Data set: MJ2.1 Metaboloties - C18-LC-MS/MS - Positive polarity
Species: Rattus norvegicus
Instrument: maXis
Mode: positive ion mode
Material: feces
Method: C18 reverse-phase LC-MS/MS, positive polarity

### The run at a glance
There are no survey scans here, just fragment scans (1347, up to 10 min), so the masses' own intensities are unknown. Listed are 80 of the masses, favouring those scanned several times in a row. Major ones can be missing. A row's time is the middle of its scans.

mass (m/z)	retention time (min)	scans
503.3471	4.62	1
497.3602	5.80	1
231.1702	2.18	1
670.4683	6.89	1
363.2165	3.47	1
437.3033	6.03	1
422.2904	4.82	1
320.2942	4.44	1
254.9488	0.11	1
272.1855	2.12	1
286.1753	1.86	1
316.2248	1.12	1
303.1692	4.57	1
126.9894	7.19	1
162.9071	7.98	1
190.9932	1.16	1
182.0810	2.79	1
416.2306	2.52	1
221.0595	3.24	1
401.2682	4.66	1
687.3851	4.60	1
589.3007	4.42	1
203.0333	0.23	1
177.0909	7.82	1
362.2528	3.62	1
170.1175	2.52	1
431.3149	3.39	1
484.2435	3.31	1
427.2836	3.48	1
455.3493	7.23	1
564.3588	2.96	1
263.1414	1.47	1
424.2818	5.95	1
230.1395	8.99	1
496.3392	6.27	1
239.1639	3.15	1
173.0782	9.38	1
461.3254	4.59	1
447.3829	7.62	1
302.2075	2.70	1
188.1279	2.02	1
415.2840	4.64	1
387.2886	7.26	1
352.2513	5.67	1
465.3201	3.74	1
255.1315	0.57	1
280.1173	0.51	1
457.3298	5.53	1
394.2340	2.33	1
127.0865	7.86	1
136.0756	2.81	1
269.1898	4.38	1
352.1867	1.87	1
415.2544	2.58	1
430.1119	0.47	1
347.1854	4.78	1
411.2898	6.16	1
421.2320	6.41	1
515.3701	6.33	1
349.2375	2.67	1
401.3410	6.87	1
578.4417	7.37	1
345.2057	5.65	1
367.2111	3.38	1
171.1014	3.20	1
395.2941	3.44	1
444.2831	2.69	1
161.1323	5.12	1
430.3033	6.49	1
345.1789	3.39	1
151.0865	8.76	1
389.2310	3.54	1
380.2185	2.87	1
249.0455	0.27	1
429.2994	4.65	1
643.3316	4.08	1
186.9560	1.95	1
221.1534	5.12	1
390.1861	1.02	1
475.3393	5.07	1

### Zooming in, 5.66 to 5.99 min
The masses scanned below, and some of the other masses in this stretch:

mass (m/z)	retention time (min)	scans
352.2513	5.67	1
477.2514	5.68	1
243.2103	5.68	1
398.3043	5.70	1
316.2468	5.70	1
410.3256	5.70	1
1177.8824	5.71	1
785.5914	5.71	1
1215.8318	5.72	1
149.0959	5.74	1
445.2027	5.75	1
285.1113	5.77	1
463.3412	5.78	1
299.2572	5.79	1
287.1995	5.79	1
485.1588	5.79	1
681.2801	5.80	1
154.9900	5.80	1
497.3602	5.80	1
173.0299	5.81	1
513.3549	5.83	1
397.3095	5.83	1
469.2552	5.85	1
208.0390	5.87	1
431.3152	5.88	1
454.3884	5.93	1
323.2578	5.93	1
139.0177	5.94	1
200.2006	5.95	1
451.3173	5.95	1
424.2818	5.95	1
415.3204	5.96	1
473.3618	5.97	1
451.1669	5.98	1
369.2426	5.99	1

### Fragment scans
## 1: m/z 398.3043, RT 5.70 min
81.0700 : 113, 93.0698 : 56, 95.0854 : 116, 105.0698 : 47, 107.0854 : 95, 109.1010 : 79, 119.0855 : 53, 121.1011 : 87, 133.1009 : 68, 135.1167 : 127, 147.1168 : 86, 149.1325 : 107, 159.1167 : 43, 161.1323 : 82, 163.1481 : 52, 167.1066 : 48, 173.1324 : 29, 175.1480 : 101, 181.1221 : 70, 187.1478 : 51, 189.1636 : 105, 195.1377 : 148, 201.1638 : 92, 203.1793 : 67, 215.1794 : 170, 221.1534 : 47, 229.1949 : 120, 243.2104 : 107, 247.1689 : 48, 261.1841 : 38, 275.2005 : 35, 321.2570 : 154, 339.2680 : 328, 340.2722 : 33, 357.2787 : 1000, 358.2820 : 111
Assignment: Tentative composition C26H40NO2+. Confidence 0.65.
Annotated peaks: 357.2787: C24H37O2+ (C2H3N lost); 339.2680: C24H35O+ (C2H5NO lost); 321.2570: C24H33+ (C2H7NO2 lost); 247.1689: C16H23O2+; 243.2104: C18H27+; 229.1949: C17H25+; 221.1534: C14H21O2+; 215.1794: C16H23+; 203.1793: C15H23+; 201.1638: C15H21+; 195.1377: C12H19O2+; 189.1636: C14H21+; 187.1478: C14H19+; 181.1221: C11H17O2+; 175.1480: C13H19+; 167.1066: C10H15O2+; 163.1481: C12H19+; 161.1323: C12H17+; 159.1167: C12H15+; 149.1325: C11H17+; 147.1168: C11H15+; 135.1167: C10H15+; 133.1009: C10H13+; 121.1011: C9H13+; 119.0855: C9H11+; 109.1010: C8H13+; 107.0854: C8H11+; 105.0698: C8H9+; 95.0854: C7H11+; 93.0698: C7H9+; 81.0700: C6H9+
Possible structures for C26H43NO4 [M+H-2H2O]+ (probability): CC(=O)NC1CC2CC(O)CCC2(C)C2CCC3(C)C(C(C)CCC(=O)O)CCC3C12: 10%; CC(=O)NC1CCC2(C)C(C1)CC(O)C1C2CCC2(C)C(C(C)CCC(=O)O)CCC12 (in silico): 7%; other: 83%

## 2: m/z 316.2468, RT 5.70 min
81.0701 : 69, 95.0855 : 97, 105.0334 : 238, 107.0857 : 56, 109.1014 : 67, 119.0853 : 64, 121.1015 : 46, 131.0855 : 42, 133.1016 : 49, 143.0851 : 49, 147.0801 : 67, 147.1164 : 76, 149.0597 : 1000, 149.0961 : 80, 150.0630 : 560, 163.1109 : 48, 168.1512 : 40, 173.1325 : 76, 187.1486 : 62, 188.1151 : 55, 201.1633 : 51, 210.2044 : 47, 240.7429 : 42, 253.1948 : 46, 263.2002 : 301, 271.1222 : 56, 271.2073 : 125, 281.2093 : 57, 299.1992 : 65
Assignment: Tentative composition C17H34NO4+. This scan alone may not settle the call. Confidence 0.77.
Annotated peaks: 263.2002: C17H27O2+ (2 H2O + NH3 lost); 201.1633: C15H21+; 187.1486: C14H19+; 173.1325: C13H17+; 163.1109: C11H15O+; 149.0961: C10H13O+; 149.0597: C9H9O2+; 147.1164: C11H15+; 147.0801: C10H11O+; 143.0851: C11H11+; 133.1016: C10H13+; 131.0855: C10H11+; 121.1015: C9H13+; 119.0853: C9H11+; 109.1014: C8H13+; 107.0857: C8H11+; 105.0334: C7H5O+; 95.0855: C7H11+; 81.0701: C6H9+

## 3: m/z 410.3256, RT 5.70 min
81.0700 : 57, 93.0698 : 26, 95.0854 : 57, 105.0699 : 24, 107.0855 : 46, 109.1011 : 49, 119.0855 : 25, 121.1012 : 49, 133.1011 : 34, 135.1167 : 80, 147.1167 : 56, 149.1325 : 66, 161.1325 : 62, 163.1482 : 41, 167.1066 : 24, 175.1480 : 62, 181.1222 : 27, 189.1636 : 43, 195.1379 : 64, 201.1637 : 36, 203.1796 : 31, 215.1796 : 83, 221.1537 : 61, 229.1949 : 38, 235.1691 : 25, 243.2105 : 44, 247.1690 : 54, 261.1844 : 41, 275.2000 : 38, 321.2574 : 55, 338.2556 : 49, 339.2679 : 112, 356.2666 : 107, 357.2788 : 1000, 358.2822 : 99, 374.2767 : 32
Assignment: ChenoDeoxyCholic acid, CC(CCC(=O)O)C1CCC2C3C(O)CC4CC(O)CCC4(C)C3CCC12C or a close isomer (C24H40O4, [M+NH4]+). Confidence 0.91. Class: Steroids and steroid derivatives.
Annotated peaks: 357.2788: C24H37O2+ (2 H2O + NH3 lost); 339.2679: C24H35O+; 321.2574: C24H33+; 221.1537: C14H21O2+; 215.1796: C16H23+; 195.1379: C12H19O2+; 189.1636: C14H21+; 175.1480: C13H19+; 163.1482: C12H19+; 161.1325: C12H17+; 149.1325: C11H17+; 147.1167: C11H15+; 135.1167: C10H15+; 121.1012: C9H13+; 109.1011: C8H13+; 107.0855: C8H11+; 95.0854: C7H11+; 81.0700: C6H9+

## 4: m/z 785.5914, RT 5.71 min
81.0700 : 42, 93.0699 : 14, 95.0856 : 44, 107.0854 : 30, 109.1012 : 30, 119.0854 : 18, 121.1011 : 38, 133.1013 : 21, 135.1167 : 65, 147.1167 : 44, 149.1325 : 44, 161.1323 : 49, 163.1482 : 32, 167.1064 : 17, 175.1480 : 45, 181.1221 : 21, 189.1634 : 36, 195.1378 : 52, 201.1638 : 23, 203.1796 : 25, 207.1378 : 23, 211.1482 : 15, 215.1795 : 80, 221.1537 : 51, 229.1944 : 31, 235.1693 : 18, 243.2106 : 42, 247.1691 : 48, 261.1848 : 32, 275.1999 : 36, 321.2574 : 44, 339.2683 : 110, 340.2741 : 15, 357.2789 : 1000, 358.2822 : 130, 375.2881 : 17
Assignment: Appears at about the same time as scan 3, and together they fit one molecule, C24H40O4, as [M+NH4]+ there and [2M+H]+ here. That would make the ion C48H81O8+.
Annotated peaks: 357.2789: C24H37O2+; 339.2683: C24H35O+; 321.2574: C24H33+; 247.1691: C16H23O2+; 243.2106: C18H27+; 221.1537: C14H21O2+; 215.1795: C16H23+; 195.1378: C12H19O2+; 175.1480: C13H19+; 161.1323: C12H17+; 149.1325: C11H17+; 147.1167: C11H15+; 135.1167: C10H15+; 95.0856: C7H11+; 81.0700: C6H9+

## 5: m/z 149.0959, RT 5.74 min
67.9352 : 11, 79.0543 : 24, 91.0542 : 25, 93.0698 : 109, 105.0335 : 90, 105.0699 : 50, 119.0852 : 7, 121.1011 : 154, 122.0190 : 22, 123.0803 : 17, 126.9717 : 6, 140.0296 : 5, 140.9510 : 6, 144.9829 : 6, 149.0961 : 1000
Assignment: Ion C10H13O+, likely [M+H]+ of C10H12O; structure open. Confidence 0.71.
Annotated peaks: 149.0961: C10H13O+ (precursor); 123.0803: C8H11O+ (C2H2 lost); 121.1011: C9H13+ (CO lost); 119.0852: C9H11+ (CH2O lost); 105.0699: C8H9+ (C2H4O lost); 105.0335: C7H5O+ (C3H8 lost); 93.0698: C7H9+ (C3H4O lost); 91.0542: C7H7+ (C3H6O lost); 79.0543: C6H7+ (C4H6O lost)
Possible structures for C10H12O [M+H]+ (probability): Mesitaldehyde, Cc1cc(C)c(C=O)c(C)c1: 8%; Cuminaldehyde, CC(C)c1ccc(C=O)cc1: 3%; 2,4,5-trimethylbenzaldehyde, Cc1cc(C)c(C=O)cc1C: 3%; other: 86%

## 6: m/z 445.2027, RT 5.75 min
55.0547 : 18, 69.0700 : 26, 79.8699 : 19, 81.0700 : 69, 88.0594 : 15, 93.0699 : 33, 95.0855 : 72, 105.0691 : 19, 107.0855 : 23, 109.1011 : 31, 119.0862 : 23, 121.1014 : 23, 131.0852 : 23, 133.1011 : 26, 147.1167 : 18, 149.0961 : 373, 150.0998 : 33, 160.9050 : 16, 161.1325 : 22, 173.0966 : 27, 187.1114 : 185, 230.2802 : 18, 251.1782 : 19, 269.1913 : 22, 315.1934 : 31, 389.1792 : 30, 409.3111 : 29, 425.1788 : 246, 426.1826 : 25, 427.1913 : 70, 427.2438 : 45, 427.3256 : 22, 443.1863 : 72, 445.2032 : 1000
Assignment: Neutral losses: H2O to 427.1913. By mass alone: 161.1325 C12H17+, 149.0961 C10H13O+, 133.1011 C10H13+, 131.0852 C10H11+, 121.1014 C9H13+, 119.0862 C9H11+, 109.1011 C8H13+, 107.0855 C8H11+, 95.0855 C7H11+, 93.0699 C7H9+, 81.0700 C6H9+, 69.0700 C5H9+. Ranked ion formulas (unconfirmed): C26H26FN4O2+, score 0.25. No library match.

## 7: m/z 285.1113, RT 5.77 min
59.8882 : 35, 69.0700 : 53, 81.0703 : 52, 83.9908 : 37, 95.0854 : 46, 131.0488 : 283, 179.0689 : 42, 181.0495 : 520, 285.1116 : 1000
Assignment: Ion C17H17O4+, likely [M+H]+ of C17H16O4; structure open. Confidence 0.97. Class: Flavonoids.
Annotated peaks: 285.1116: C17H17O4+ (precursor); 181.0495: C9H9O4+; 131.0488: C9H7O+; 95.0854: C7H11+; 81.0703: C6H9+; 69.0700: C5H9+

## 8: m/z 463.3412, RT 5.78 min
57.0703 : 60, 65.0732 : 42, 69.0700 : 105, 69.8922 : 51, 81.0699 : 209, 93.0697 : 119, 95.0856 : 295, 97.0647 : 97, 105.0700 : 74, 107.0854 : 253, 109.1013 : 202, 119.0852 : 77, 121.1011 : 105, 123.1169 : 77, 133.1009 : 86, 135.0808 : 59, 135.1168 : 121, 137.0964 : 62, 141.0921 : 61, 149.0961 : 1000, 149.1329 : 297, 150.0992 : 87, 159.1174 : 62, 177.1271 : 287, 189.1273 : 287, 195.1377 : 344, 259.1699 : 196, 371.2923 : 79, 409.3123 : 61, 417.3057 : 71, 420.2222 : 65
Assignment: Tentative composition C28H47O5+. Confidence 0.84.
Annotated peaks: 259.1699: C17H23O2+; 195.1377: C12H19O2+; 189.1273: C13H17O+; 177.1271: C12H17O+; 159.1174: C12H15+; 149.1329: C11H17+; 149.0961: C10H13O+; 137.0964: C9H13O+; 135.1168: C10H15+; 135.0808: C9H11O+; 133.1009: C10H13+; 123.1169: C9H15+; 121.1011: C9H13+; 119.0852: C9H11+; 109.1013: C8H13+; 107.0854: C8H11+; 105.0700: C8H9+; 97.0647: C6H9O+; 95.0856: C7H11+; 93.0697: C7H9+; 81.0699: C6H9+; 69.0700: C5H9+; 57.0703: C4H9+

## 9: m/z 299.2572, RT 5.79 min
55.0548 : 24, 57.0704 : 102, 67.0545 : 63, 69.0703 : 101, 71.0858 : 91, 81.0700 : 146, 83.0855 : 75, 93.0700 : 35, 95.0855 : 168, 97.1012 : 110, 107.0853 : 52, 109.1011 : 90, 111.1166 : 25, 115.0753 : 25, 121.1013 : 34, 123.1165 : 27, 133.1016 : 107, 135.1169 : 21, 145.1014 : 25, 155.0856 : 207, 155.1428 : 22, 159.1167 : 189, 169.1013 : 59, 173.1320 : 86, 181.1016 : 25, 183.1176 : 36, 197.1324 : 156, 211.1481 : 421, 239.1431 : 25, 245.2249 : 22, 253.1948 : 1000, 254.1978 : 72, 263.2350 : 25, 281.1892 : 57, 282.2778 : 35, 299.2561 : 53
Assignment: Tentative composition C18H35O3+. Some main peaks are unassigned, so the spectrum may be mixed.

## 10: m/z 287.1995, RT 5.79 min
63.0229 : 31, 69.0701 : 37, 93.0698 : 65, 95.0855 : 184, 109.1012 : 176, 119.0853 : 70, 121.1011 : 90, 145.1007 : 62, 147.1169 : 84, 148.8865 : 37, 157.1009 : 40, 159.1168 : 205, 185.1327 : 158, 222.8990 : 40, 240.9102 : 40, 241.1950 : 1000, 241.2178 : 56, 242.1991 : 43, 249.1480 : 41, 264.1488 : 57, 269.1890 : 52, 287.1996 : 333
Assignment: Ion formula C19H27O2+; adduct and structure open. Confidence 1.00.
Annotated peaks: 287.1996: C19H27O2+ (precursor); 269.1890: C19H25O+ (H2O lost); 241.1950: C18H25+ (CH2O2 lost); 185.1327: C14H17+; 159.1168: C12H15+; 157.1009: C12H13+; 147.1169: C11H15+; 145.1007: C11H13+; 121.1011: C9H13+; 119.0853: C9H11+; 109.1012: C8H13+; 95.0855: C7H11+; 93.0698: C7H9+

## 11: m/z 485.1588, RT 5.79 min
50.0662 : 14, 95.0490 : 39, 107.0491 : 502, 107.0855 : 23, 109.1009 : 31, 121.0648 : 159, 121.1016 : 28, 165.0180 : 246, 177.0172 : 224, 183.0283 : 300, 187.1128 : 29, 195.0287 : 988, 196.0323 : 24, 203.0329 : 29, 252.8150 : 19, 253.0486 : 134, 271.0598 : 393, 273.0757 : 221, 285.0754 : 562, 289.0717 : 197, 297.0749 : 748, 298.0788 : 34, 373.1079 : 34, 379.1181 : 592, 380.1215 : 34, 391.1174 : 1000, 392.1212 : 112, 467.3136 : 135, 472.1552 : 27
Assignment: Ion C29H25O7+, likely [M+H]+ of C29H24O7; structure open. Confidence 1.00. Class: Diarylheptanoids.
Annotated peaks: 391.1174: C23H19O6+ (C6H6O lost); 379.1181: C22H19O6+; 297.0749: C17H13O5+; 289.0717: C15H13O6+; 285.0754: C16H13O5+; 273.0757: C15H13O5+; 271.0598: C15H11O5+; 253.0486: C15H9O4+; 195.0287: C9H7O5+; 183.0283: C8H7O5+; 177.0172: C9H5O4+; 165.0180: C8H5O4+; 121.0648: C8H9O+; 107.0491: C7H7O+

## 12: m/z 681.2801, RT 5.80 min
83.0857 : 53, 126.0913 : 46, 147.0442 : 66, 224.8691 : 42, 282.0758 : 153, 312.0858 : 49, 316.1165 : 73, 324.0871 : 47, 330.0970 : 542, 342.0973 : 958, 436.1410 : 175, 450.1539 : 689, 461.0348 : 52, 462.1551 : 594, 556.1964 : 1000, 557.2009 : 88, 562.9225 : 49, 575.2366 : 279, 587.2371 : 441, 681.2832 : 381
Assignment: Tentative composition C39H41N2O9+. Confidence 0.66.
Annotated peaks: 681.2832: C39H41N2O9+ (precursor); 587.2371: C33H35N2O8+ (C6H6O lost); 575.2366: C32H35N2O8+; 556.1964: C32H30NO8+; 462.1551: C26H24NO7+; 450.1539: C25H24NO7+; 342.0973: C18H16NO6+; 330.0970: C17H16NO6+; 324.0871: C18H14NO5+; 316.1165: C17H18NO5+; 312.0858: C17H14NO5+; 282.0758: C16H12NO4+; 147.0442: C9H7O2+; 126.0913: C7H12NO+; 83.0857: C6H11+

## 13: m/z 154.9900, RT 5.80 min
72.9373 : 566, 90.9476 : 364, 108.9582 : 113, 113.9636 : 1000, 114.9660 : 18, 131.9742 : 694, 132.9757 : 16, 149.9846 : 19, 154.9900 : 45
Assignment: Reads as inorganic or metal-containing ion. Confidence 0.80.

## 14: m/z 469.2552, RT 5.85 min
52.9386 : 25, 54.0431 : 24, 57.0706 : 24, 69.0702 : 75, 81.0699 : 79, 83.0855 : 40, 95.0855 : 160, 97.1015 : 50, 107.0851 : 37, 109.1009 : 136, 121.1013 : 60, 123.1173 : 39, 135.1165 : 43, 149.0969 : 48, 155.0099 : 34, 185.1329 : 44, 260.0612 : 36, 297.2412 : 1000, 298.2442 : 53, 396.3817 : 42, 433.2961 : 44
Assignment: A weak lead: LPG 15:1, C21H41O9P, [M+H]+. Confidence 0.53.
Annotated peaks: 297.2412: C18H33O3+; 185.1329: C14H17+; 149.0969: C10H13O+; 135.1165: C10H15+; 121.1013: C9H13+; 109.1009: C8H13+; 97.1015: C7H13+; 95.0855: C7H11+; 81.0699: C6H9+; 69.0702: C5H9+

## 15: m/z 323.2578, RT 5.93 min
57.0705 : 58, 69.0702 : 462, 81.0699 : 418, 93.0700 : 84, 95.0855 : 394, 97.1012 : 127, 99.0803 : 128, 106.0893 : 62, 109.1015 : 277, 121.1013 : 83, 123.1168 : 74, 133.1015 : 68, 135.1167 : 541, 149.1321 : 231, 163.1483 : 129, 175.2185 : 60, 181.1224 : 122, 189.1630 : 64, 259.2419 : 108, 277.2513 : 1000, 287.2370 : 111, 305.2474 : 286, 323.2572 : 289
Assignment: Ion C20H35O3+, likely [M+H]+ of C20H34O3; structure open. Confidence 0.84. Class: Prenol lipids.
Annotated peaks: 323.2572: C20H35O3+ (precursor); 305.2474: C20H33O2+ (H2O lost); 287.2370: C20H31O+ (2 H2O lost); 277.2513: C19H33O+ (CH2O2 lost); 259.2419: C19H31+ (CH2O2 + H2O lost); 189.1630: C14H21+; 181.1224: C11H17O2+; 163.1483: C12H19+; 149.1321: C11H17+; 135.1167: C10H15+; 133.1015: C10H13+; 123.1168: C9H15+; 121.1013: C9H13+; 109.1015: C8H13+; 99.0803: C6H11O+; 97.1012: C7H13+; 95.0855: C7H11+; 93.0700: C7H9+; 81.0699: C6H9+; 69.0702: C5H9+; 57.0705: C4H9+
Possible structures for C20H34O3 [M+H]+ (probability): Imbricatolic Acid, C=C1CCC2C(C)(C(=O)O)CCCC2(C)C1CCC(C)CCO: 12%; other: 88%

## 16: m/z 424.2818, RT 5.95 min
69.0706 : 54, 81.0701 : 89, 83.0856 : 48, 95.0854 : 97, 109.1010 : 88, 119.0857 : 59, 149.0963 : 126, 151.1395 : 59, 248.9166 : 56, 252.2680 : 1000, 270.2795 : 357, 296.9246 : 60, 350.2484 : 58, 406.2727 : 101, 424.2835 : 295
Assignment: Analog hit: LPE O-16:1 | [M+H]+ | delta -14.0157 | -CH2. So [M+H]+ of C20H42NO6P. Suggests one CH2 fewer (demethylated form or lower homolog). The link is tentative.
Annotated peaks: 424.2835: C20H43NO6P+ (precursor); 406.2727: C20H41NO5P+ (H2O lost); 270.2795: C17H36NO+; 252.2680: C17H34N+; 95.0854: C7H11+; 83.0856: C6H11+; 81.0701: C6H9+; 69.0706: C5H9+

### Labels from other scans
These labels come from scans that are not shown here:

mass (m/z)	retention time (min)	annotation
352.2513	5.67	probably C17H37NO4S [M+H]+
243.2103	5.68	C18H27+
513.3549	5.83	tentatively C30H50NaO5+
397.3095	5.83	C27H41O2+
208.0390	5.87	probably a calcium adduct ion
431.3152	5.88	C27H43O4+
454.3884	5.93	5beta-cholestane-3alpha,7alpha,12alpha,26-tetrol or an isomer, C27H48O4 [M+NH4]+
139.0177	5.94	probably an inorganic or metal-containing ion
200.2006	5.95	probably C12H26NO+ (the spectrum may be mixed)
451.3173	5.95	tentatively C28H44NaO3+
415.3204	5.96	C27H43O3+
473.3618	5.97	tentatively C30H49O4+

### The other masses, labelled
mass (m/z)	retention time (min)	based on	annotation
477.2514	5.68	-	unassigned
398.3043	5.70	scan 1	tentatively C26H40NO2+
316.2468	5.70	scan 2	tentatively C17H34NO4+
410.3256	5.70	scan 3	ChenoDeoxyCholic acid or an isomer, C24H40O4 [M+NH4]+
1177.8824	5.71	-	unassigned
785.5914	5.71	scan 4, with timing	probably [2M+H]+ of the molecule that gives 410.3256 (ChenoDeoxyCholic acid or an isomer)
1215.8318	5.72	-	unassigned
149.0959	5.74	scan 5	probably C10H12O [M+H]+
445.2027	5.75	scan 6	unassigned
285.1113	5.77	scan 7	probably C17H16O4 [M+H]+
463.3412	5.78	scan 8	tentatively C28H47O5+
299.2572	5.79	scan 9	tentatively C18H35O3+ (the spectrum may be mixed)
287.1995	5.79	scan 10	C19H27O2+
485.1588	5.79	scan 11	probably C29H24O7 [M+H]+
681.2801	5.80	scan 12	tentatively C39H41N2O9+
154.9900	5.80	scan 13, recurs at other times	probably an inorganic or metal-containing ion (perhaps background, or a peak's tail)
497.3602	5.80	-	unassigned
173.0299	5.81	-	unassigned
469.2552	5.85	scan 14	tentatively LPG 15:1, C21H41O9P [M+H]+
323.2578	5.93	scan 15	probably C20H34O3 [M+H]+
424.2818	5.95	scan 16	probably C20H42NO6P [M+H]+
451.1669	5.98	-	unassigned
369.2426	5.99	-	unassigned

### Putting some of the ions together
- At 5.70 min, 2 masses probably come from one molecule, ChenoDeoxyCholic acid or an isomer (C24H40O4): 410.3256 [M+NH4]+ and 785.5914 [2M+H]+.